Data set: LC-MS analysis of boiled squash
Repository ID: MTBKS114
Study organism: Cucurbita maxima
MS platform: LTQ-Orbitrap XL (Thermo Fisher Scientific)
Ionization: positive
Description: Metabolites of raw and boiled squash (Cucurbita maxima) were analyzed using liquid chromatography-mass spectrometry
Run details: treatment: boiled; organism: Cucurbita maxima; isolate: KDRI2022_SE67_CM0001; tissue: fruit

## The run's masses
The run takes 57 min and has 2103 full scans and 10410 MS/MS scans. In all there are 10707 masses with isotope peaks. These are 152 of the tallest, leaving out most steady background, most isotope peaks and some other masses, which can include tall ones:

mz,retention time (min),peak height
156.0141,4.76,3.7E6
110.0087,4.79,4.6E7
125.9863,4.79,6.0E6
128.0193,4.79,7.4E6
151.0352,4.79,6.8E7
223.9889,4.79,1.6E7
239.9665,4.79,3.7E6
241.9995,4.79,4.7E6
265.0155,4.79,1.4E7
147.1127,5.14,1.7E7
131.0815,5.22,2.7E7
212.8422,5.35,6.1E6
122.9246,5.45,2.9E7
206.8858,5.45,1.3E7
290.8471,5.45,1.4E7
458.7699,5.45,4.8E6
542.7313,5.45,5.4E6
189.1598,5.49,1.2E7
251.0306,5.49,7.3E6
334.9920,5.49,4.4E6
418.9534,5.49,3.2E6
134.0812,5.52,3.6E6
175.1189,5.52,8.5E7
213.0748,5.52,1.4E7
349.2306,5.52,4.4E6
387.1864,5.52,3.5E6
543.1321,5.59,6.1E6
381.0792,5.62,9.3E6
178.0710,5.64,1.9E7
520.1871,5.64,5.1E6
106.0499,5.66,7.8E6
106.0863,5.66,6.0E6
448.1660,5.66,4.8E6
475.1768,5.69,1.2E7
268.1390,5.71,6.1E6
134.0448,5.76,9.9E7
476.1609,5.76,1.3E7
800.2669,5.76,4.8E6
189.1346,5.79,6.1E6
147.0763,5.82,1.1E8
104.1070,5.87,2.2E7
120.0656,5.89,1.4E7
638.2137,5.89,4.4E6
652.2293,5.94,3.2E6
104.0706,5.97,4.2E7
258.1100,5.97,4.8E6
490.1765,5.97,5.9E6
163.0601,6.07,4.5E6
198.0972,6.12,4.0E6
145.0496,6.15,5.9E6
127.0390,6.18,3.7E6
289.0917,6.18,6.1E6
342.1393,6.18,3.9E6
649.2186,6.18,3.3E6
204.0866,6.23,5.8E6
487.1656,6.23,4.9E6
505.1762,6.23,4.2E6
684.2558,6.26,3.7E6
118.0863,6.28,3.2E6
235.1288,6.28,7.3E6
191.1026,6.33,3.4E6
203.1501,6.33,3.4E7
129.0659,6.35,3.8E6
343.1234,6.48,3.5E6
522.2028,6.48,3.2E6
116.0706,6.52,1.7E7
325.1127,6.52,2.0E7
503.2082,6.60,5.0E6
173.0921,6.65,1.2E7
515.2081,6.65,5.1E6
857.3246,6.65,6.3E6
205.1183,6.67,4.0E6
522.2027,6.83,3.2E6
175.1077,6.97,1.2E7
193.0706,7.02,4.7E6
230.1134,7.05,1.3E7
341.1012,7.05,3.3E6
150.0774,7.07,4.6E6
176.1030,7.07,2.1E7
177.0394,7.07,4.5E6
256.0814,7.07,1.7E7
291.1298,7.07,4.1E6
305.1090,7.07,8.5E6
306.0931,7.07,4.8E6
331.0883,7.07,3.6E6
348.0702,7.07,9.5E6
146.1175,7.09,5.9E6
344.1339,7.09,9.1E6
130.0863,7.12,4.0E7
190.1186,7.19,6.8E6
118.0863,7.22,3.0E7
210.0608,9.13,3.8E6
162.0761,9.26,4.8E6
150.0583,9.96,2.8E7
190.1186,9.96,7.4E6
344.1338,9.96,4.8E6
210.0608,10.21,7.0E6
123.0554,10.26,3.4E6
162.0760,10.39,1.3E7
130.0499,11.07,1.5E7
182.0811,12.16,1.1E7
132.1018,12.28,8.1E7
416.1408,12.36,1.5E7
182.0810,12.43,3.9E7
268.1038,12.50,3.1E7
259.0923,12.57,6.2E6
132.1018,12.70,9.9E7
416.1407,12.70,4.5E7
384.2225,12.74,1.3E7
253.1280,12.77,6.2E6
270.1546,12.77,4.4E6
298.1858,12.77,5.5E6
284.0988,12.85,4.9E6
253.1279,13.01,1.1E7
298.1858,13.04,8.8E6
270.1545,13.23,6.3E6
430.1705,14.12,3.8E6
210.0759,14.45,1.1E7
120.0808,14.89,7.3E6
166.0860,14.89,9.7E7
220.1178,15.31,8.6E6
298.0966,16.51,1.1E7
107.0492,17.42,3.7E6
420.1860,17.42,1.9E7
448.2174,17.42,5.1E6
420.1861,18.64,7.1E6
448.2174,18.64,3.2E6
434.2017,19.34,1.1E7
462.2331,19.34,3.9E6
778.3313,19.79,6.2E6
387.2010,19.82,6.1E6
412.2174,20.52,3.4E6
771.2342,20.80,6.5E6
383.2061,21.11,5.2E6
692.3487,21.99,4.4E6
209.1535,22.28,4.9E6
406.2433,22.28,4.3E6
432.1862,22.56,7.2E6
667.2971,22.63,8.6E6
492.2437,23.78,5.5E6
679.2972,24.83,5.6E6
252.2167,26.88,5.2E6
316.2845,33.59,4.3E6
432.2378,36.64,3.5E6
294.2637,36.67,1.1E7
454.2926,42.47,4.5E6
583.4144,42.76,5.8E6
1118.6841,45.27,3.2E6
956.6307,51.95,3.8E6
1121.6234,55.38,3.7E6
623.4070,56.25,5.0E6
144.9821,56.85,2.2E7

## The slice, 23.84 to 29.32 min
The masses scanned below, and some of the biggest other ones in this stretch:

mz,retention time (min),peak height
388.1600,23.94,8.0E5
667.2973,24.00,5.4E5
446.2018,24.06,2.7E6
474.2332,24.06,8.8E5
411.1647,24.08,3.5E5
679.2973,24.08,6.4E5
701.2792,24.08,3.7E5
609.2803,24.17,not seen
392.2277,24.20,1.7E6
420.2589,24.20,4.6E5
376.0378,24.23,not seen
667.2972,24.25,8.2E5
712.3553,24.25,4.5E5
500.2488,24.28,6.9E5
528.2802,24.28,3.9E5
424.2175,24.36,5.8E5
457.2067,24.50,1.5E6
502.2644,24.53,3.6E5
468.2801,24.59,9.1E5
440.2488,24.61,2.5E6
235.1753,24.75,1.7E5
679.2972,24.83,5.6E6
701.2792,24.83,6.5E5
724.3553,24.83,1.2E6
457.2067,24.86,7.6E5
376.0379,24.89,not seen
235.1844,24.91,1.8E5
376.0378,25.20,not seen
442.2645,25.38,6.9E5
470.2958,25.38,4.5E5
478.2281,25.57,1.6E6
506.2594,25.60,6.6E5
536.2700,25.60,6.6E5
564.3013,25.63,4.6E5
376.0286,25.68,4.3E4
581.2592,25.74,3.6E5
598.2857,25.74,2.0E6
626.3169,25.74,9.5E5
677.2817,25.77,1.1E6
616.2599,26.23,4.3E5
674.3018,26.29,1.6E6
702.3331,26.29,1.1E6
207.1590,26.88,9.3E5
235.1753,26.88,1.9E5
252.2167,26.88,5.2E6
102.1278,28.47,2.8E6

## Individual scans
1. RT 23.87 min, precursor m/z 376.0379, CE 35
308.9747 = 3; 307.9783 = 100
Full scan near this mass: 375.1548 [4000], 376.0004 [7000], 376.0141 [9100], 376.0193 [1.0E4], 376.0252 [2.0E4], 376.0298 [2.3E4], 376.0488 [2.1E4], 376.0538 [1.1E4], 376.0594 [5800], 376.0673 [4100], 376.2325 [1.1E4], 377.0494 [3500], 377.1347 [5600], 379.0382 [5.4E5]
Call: Tentative composition C15H17Cl3N3O2+. A better scan would help confirm this.

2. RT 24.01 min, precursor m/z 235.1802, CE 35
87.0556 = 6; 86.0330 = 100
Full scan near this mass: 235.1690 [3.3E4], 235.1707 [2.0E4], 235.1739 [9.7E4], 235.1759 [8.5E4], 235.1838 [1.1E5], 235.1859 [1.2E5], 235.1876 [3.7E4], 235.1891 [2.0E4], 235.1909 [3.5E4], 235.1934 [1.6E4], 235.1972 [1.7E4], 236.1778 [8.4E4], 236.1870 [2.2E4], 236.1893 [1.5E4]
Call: Tentative composition C14H23N2O+. Some main peaks are unassigned, so the spectrum may be mixed.

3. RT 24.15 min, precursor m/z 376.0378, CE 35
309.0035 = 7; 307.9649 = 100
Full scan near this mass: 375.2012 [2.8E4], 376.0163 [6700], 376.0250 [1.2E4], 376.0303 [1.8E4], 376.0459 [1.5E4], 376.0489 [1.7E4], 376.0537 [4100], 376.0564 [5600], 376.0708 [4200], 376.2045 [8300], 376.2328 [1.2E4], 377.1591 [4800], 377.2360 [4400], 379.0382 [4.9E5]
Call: [M+H]+ of C15H16Cl3N3O2, probably Prochloraz, CCCN(CCOc1c(Cl)cc(Cl)cc1Cl)C(=O)n1ccnc1. A better scan would help confirm this.
Candidates for C15H16Cl3N3O2 [M+H]+, with the chance of each: Prochloraz, CCCN(CCOc1c(Cl)cc(Cl)cc1Cl)C(=O)n1ccnc1 (0.81) | not listed (0.19)

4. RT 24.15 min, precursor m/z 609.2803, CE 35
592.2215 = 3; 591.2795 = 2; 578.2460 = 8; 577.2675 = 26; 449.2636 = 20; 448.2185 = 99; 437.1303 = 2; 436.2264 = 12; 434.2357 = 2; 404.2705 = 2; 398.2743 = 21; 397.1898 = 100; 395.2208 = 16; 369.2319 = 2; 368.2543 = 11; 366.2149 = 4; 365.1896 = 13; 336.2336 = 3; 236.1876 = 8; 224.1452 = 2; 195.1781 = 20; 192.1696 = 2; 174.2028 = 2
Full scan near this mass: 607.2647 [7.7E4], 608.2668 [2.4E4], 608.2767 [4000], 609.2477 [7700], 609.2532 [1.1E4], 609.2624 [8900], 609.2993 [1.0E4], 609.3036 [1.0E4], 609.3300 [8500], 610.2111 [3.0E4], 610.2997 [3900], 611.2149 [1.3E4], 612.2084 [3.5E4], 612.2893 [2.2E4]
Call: Tentatively Reserpine, COC(=O)C1C2CC3c4[nH]c5cc(OC)ccc5c4CCN3CC2CC(OC(=O)c2cc(OC)c(OC)c(OC)c2)C1OC (C33H40N2O9, [M+H]+). A better scan would help confirm this.
Candidates for C33H40N2O9 [M+H]+, with the chance of each: Reserpine, COC(=O)C1C2CC3c4[nH]c5cc(OC)ccc5c4CCN3CC2CC(OC(=O)c2cc(OC)c(OC)c(OC)c2)C1OC (0.58) | Methoserpidine, COC(=O)C1C2CC3c4[nH]c5ccc(OC)cc5c4CCN3CC2CC(OC(=O)c2cc(OC)c(OC)c(OC)c2)C1OC (0.13) | not listed (0.29)
Peaks: 236.1876 C11H26NO4+ | 397.1898 C26H25N2O2+ | 436.2264 C30H30NO2+

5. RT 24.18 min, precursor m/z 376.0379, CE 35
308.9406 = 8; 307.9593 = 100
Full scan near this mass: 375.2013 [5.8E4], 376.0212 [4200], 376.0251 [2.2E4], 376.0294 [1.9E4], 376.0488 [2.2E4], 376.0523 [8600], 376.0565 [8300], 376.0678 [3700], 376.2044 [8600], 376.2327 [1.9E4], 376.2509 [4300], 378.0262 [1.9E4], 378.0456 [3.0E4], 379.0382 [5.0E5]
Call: Tentative composition C15H17Cl3N3O2+. A better scan would help confirm this. Some main peaks are unassigned, so the spectrum may be mixed.

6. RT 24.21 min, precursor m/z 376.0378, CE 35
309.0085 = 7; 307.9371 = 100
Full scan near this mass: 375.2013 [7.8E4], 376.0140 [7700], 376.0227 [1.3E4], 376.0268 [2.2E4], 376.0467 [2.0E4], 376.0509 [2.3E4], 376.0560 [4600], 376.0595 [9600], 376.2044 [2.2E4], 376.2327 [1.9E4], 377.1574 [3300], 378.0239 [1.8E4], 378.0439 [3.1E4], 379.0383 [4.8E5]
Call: Ion formula C15H17Cl3N3O2+; adduct and structure open. A better scan would help confirm this. Some main peaks are unassigned, so the spectrum may be mixed.

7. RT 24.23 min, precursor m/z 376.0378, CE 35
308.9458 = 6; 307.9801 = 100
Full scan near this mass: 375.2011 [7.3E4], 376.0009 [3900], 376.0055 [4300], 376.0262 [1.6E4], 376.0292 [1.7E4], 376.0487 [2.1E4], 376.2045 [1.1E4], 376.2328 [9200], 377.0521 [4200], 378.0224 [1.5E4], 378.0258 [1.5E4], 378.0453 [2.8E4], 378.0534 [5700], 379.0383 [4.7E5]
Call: Ion formula C15H17Cl3N3O2+; adduct and structure open. A better scan would help confirm this.

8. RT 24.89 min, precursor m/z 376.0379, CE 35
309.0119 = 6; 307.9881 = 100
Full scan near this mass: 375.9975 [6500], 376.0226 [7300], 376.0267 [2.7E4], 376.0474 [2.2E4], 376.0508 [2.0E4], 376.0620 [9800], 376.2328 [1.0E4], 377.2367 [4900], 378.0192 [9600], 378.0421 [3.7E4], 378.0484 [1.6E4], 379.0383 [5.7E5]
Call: Tentatively Prochloraz, CCCN(CCOc1c(Cl)cc(Cl)cc1Cl)C(=O)n1ccnc1 (C15H16Cl3N3O2, [M+H]+). A better scan would help confirm this.
Candidates for C15H16Cl3N3O2 [M+H]+, with the chance of each: Prochloraz, CCCN(CCOc1c(Cl)cc(Cl)cc1Cl)C(=O)n1ccnc1 (0.68) | not listed (0.32)

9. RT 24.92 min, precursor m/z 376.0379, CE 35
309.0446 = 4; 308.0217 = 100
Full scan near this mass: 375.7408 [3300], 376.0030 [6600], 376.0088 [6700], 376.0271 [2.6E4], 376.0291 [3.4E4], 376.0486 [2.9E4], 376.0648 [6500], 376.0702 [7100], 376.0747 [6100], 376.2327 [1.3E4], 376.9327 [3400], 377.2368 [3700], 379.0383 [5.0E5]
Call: Tentatively Prochloraz, CCCN(CCOc1c(Cl)cc(Cl)cc1Cl)C(=O)n1ccnc1 (C15H16Cl3N3O2, [M+H]+). A better scan would help confirm this.
Candidates for C15H16Cl3N3O2 [M+H]+, with the chance of each: Prochloraz, CCCN(CCOc1c(Cl)cc(Cl)cc1Cl)C(=O)n1ccnc1 (0.68) | not listed (0.32)

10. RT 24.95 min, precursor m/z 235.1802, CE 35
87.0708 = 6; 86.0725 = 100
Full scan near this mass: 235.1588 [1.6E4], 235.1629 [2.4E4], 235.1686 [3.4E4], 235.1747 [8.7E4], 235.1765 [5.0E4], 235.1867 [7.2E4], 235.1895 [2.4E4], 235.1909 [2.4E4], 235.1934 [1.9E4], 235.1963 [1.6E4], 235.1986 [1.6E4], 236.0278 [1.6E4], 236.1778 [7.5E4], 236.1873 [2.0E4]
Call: Tentative composition C14H23N2O+.

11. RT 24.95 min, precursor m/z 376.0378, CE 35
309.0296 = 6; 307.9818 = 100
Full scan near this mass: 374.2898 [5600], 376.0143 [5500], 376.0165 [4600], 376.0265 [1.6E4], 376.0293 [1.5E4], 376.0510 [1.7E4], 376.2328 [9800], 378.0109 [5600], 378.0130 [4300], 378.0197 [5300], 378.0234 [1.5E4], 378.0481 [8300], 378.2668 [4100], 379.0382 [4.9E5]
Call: Tentative composition C15H17Cl3N3O2+. A better scan would help confirm this.

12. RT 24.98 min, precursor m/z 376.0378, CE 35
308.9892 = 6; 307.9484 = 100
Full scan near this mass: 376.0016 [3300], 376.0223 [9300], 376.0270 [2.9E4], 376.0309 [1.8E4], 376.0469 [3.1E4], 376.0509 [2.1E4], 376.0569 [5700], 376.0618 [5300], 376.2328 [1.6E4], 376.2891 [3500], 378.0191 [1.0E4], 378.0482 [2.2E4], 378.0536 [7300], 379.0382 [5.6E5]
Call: Tentative composition C15H17Cl3N3O2+. A better scan would help confirm this. Some main peaks are unassigned, so the spectrum may be mixed.

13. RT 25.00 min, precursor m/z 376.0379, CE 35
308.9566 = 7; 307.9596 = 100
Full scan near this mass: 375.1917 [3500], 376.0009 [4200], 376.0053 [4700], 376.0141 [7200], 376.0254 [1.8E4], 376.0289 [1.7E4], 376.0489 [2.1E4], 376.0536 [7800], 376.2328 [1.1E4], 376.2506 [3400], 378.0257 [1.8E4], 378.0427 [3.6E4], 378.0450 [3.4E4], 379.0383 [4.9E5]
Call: Tentative composition C15H17Cl3N3O2+. A better scan would help confirm this. Some main peaks are unassigned, so the spectrum may be mixed.

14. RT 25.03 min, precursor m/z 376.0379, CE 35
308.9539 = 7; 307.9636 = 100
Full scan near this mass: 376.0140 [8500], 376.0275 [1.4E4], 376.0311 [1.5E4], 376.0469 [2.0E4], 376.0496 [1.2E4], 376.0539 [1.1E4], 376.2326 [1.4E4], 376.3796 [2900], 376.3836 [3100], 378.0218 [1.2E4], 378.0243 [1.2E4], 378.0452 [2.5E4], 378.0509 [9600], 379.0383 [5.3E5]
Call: Tentative composition C15H17Cl3N3O2+. A better scan would help confirm this. Some main peaks are unassigned, so the spectrum may be mixed.

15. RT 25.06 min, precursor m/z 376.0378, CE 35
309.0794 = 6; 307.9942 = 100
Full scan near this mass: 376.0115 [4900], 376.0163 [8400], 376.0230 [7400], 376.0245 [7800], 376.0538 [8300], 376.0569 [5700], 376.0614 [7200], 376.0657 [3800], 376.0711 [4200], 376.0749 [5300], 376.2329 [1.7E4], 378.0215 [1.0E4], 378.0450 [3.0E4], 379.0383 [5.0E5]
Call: Tentative composition C15H17Cl3N3O2+. A better scan would help confirm this. Some main peaks are unassigned, so the spectrum may be mixed.

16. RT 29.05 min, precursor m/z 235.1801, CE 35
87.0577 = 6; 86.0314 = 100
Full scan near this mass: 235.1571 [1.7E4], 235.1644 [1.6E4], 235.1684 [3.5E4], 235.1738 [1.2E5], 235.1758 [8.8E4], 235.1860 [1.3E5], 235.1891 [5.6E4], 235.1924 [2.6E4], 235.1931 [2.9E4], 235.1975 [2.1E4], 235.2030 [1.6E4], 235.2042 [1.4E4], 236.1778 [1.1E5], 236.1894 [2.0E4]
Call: Tentative composition C14H23N2O+. Some main peaks are unassigned, so the spectrum may be mixed.

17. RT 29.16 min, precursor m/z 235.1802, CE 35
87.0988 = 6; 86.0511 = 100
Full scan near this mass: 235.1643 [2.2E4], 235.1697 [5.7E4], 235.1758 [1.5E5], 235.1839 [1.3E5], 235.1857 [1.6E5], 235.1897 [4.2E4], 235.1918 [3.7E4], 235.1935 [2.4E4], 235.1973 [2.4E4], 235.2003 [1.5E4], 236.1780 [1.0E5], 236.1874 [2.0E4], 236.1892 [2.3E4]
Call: Tentative composition C14H23N2O+. Some main peaks are unassigned, so the spectrum may be mixed.

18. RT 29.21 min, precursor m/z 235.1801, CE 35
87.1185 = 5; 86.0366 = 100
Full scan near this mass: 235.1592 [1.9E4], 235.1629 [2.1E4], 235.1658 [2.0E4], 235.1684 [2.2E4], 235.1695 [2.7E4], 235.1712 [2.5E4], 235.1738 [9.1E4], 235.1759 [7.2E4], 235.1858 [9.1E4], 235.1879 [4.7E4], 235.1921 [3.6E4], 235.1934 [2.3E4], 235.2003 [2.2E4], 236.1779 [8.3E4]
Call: Tentative composition C14H23N2O+. Some main peaks are unassigned, so the spectrum may be mixed.

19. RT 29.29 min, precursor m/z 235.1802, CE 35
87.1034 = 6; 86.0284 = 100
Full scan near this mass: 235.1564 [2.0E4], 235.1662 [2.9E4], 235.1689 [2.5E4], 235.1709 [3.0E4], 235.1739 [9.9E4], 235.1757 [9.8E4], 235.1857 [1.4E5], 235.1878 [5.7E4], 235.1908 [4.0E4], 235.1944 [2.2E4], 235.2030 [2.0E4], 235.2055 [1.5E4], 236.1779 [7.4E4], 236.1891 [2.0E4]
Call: Tentative composition C14H23N2O+. Some main peaks are unassigned, so the spectrum may be mixed.

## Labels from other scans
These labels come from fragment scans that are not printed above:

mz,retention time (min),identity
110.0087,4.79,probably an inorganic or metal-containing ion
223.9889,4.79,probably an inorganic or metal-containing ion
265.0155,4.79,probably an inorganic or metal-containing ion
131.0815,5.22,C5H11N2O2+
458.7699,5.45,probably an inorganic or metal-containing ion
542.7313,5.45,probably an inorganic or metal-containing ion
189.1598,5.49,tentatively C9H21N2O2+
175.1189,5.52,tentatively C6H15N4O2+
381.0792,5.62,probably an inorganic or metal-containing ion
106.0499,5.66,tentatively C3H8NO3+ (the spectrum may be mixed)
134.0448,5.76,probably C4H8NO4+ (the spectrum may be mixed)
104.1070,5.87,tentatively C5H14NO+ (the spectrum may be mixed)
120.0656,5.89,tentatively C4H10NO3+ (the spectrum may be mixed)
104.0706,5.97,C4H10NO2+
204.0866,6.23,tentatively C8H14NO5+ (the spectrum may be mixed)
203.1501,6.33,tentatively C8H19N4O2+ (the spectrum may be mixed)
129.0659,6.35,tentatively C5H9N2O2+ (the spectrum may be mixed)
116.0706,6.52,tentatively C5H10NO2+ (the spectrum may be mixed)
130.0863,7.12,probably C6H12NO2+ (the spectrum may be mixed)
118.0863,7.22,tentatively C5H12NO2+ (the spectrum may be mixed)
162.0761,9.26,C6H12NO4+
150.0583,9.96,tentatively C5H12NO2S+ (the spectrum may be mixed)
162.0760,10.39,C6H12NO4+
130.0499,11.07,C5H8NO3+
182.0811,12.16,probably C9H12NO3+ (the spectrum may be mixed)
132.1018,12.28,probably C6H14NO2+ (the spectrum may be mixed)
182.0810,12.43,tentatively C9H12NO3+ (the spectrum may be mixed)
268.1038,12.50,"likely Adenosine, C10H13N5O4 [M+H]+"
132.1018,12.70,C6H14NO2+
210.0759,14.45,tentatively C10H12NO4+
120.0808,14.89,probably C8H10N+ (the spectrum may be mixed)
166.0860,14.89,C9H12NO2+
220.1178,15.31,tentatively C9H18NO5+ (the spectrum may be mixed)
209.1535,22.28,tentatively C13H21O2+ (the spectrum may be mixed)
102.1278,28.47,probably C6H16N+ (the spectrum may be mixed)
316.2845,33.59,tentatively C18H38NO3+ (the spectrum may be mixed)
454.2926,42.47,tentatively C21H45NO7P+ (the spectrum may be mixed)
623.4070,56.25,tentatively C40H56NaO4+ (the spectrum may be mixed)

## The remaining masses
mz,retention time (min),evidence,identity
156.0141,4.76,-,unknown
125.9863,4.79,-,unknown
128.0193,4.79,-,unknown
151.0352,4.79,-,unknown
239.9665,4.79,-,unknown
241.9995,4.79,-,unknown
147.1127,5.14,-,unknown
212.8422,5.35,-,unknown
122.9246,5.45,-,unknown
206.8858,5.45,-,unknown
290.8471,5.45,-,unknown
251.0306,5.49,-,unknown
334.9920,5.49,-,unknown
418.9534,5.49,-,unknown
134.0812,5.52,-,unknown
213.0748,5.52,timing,probably [M+K]+ of the molecule that gives 175.1189 (tentatively C6H14N4O2)
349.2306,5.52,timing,probably [2M+H]+ of the molecule that gives 175.1189 (tentatively C6H14N4O2)
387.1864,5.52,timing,probably [2M+K]+ of the molecule that gives 175.1189 (tentatively C6H14N4O2)
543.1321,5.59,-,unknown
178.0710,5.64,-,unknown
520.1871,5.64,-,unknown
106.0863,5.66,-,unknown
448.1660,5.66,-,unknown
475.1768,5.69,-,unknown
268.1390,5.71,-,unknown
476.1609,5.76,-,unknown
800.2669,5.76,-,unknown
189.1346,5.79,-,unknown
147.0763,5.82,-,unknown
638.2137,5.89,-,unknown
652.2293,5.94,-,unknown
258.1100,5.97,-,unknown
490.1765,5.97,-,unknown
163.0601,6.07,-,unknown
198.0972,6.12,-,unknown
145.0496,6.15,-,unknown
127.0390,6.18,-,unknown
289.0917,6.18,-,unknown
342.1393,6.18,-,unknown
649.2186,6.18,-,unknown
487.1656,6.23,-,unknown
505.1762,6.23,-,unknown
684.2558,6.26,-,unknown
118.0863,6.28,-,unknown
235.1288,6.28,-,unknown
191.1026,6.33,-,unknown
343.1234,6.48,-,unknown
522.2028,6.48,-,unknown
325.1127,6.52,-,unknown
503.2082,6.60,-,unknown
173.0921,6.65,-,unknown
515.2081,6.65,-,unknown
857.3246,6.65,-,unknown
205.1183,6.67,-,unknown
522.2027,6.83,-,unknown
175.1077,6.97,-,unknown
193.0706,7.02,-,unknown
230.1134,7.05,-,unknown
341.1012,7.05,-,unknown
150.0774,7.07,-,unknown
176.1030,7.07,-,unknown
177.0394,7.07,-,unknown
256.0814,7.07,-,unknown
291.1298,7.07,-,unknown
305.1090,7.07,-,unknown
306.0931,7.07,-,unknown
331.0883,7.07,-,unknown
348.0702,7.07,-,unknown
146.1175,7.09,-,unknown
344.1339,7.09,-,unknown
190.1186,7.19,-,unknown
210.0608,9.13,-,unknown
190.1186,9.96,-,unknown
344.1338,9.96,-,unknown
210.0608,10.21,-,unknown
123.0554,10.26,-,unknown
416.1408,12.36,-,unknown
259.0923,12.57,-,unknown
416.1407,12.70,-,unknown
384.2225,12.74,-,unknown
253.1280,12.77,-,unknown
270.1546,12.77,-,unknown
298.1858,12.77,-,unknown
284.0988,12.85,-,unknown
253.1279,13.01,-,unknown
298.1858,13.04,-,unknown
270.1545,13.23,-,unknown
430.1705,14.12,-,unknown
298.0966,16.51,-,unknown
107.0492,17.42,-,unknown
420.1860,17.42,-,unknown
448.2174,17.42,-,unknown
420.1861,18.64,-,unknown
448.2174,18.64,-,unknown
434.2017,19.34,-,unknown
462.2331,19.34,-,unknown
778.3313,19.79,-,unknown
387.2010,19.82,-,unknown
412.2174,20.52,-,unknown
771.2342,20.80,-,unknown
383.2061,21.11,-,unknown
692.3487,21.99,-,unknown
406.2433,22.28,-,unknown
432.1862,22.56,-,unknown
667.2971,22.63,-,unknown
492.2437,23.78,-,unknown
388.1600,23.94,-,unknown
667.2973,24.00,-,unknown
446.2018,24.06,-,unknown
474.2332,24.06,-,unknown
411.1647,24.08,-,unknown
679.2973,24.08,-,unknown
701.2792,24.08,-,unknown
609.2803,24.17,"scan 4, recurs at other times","tentatively Reserpine, C33H40N2O9 [M+H]+, often an added standard (not in the survey scan, so doubtful) (perhaps background, or a peak's tail)"
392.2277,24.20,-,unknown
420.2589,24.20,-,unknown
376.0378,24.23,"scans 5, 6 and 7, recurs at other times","tentatively C15H17Cl3N3O2+ (the spectrum may be mixed) (not in the survey scan, so doubtful) (perhaps background, or a peak's tail)"
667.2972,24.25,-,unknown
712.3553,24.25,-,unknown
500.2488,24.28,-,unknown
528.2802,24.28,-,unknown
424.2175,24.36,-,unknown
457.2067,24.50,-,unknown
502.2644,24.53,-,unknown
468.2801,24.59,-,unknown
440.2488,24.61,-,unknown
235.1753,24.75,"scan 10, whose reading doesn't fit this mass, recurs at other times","unknown (perhaps background, or a peak's tail)"
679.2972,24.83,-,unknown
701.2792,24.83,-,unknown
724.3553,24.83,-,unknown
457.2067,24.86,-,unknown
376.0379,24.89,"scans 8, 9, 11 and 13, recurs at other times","tentatively Prochloraz, C15H16Cl3N3O2 [M+H]+ (not in the survey scan, so doubtful) (perhaps background, or a peak's tail)"
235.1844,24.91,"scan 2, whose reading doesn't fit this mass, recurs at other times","unknown (perhaps background, or a peak's tail)"
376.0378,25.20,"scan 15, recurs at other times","tentatively C15H17Cl3N3O2+ (the spectrum may be mixed) (not in the survey scan, so doubtful) (perhaps background, or a peak's tail)"
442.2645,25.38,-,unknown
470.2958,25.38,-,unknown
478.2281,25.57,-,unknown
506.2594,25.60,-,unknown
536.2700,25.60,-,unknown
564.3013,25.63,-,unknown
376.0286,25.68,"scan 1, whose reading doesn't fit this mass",unknown
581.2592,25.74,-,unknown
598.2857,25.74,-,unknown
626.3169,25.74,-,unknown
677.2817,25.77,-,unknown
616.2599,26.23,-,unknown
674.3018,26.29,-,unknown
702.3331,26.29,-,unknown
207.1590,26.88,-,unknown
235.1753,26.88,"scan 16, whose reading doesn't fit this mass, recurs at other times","unknown (perhaps background, or a peak's tail)"
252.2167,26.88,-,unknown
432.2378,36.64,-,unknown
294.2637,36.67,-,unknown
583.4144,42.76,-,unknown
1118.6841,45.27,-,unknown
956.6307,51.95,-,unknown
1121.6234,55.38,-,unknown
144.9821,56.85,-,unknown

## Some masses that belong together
- At 5.52 min, 4 masses probably come from one molecule, C6H14N4O2: 175.1189 [M+H]+, 213.0748 [M+K]+, 349.2306 [2M+H]+ and 387.1864 [2M+K]+.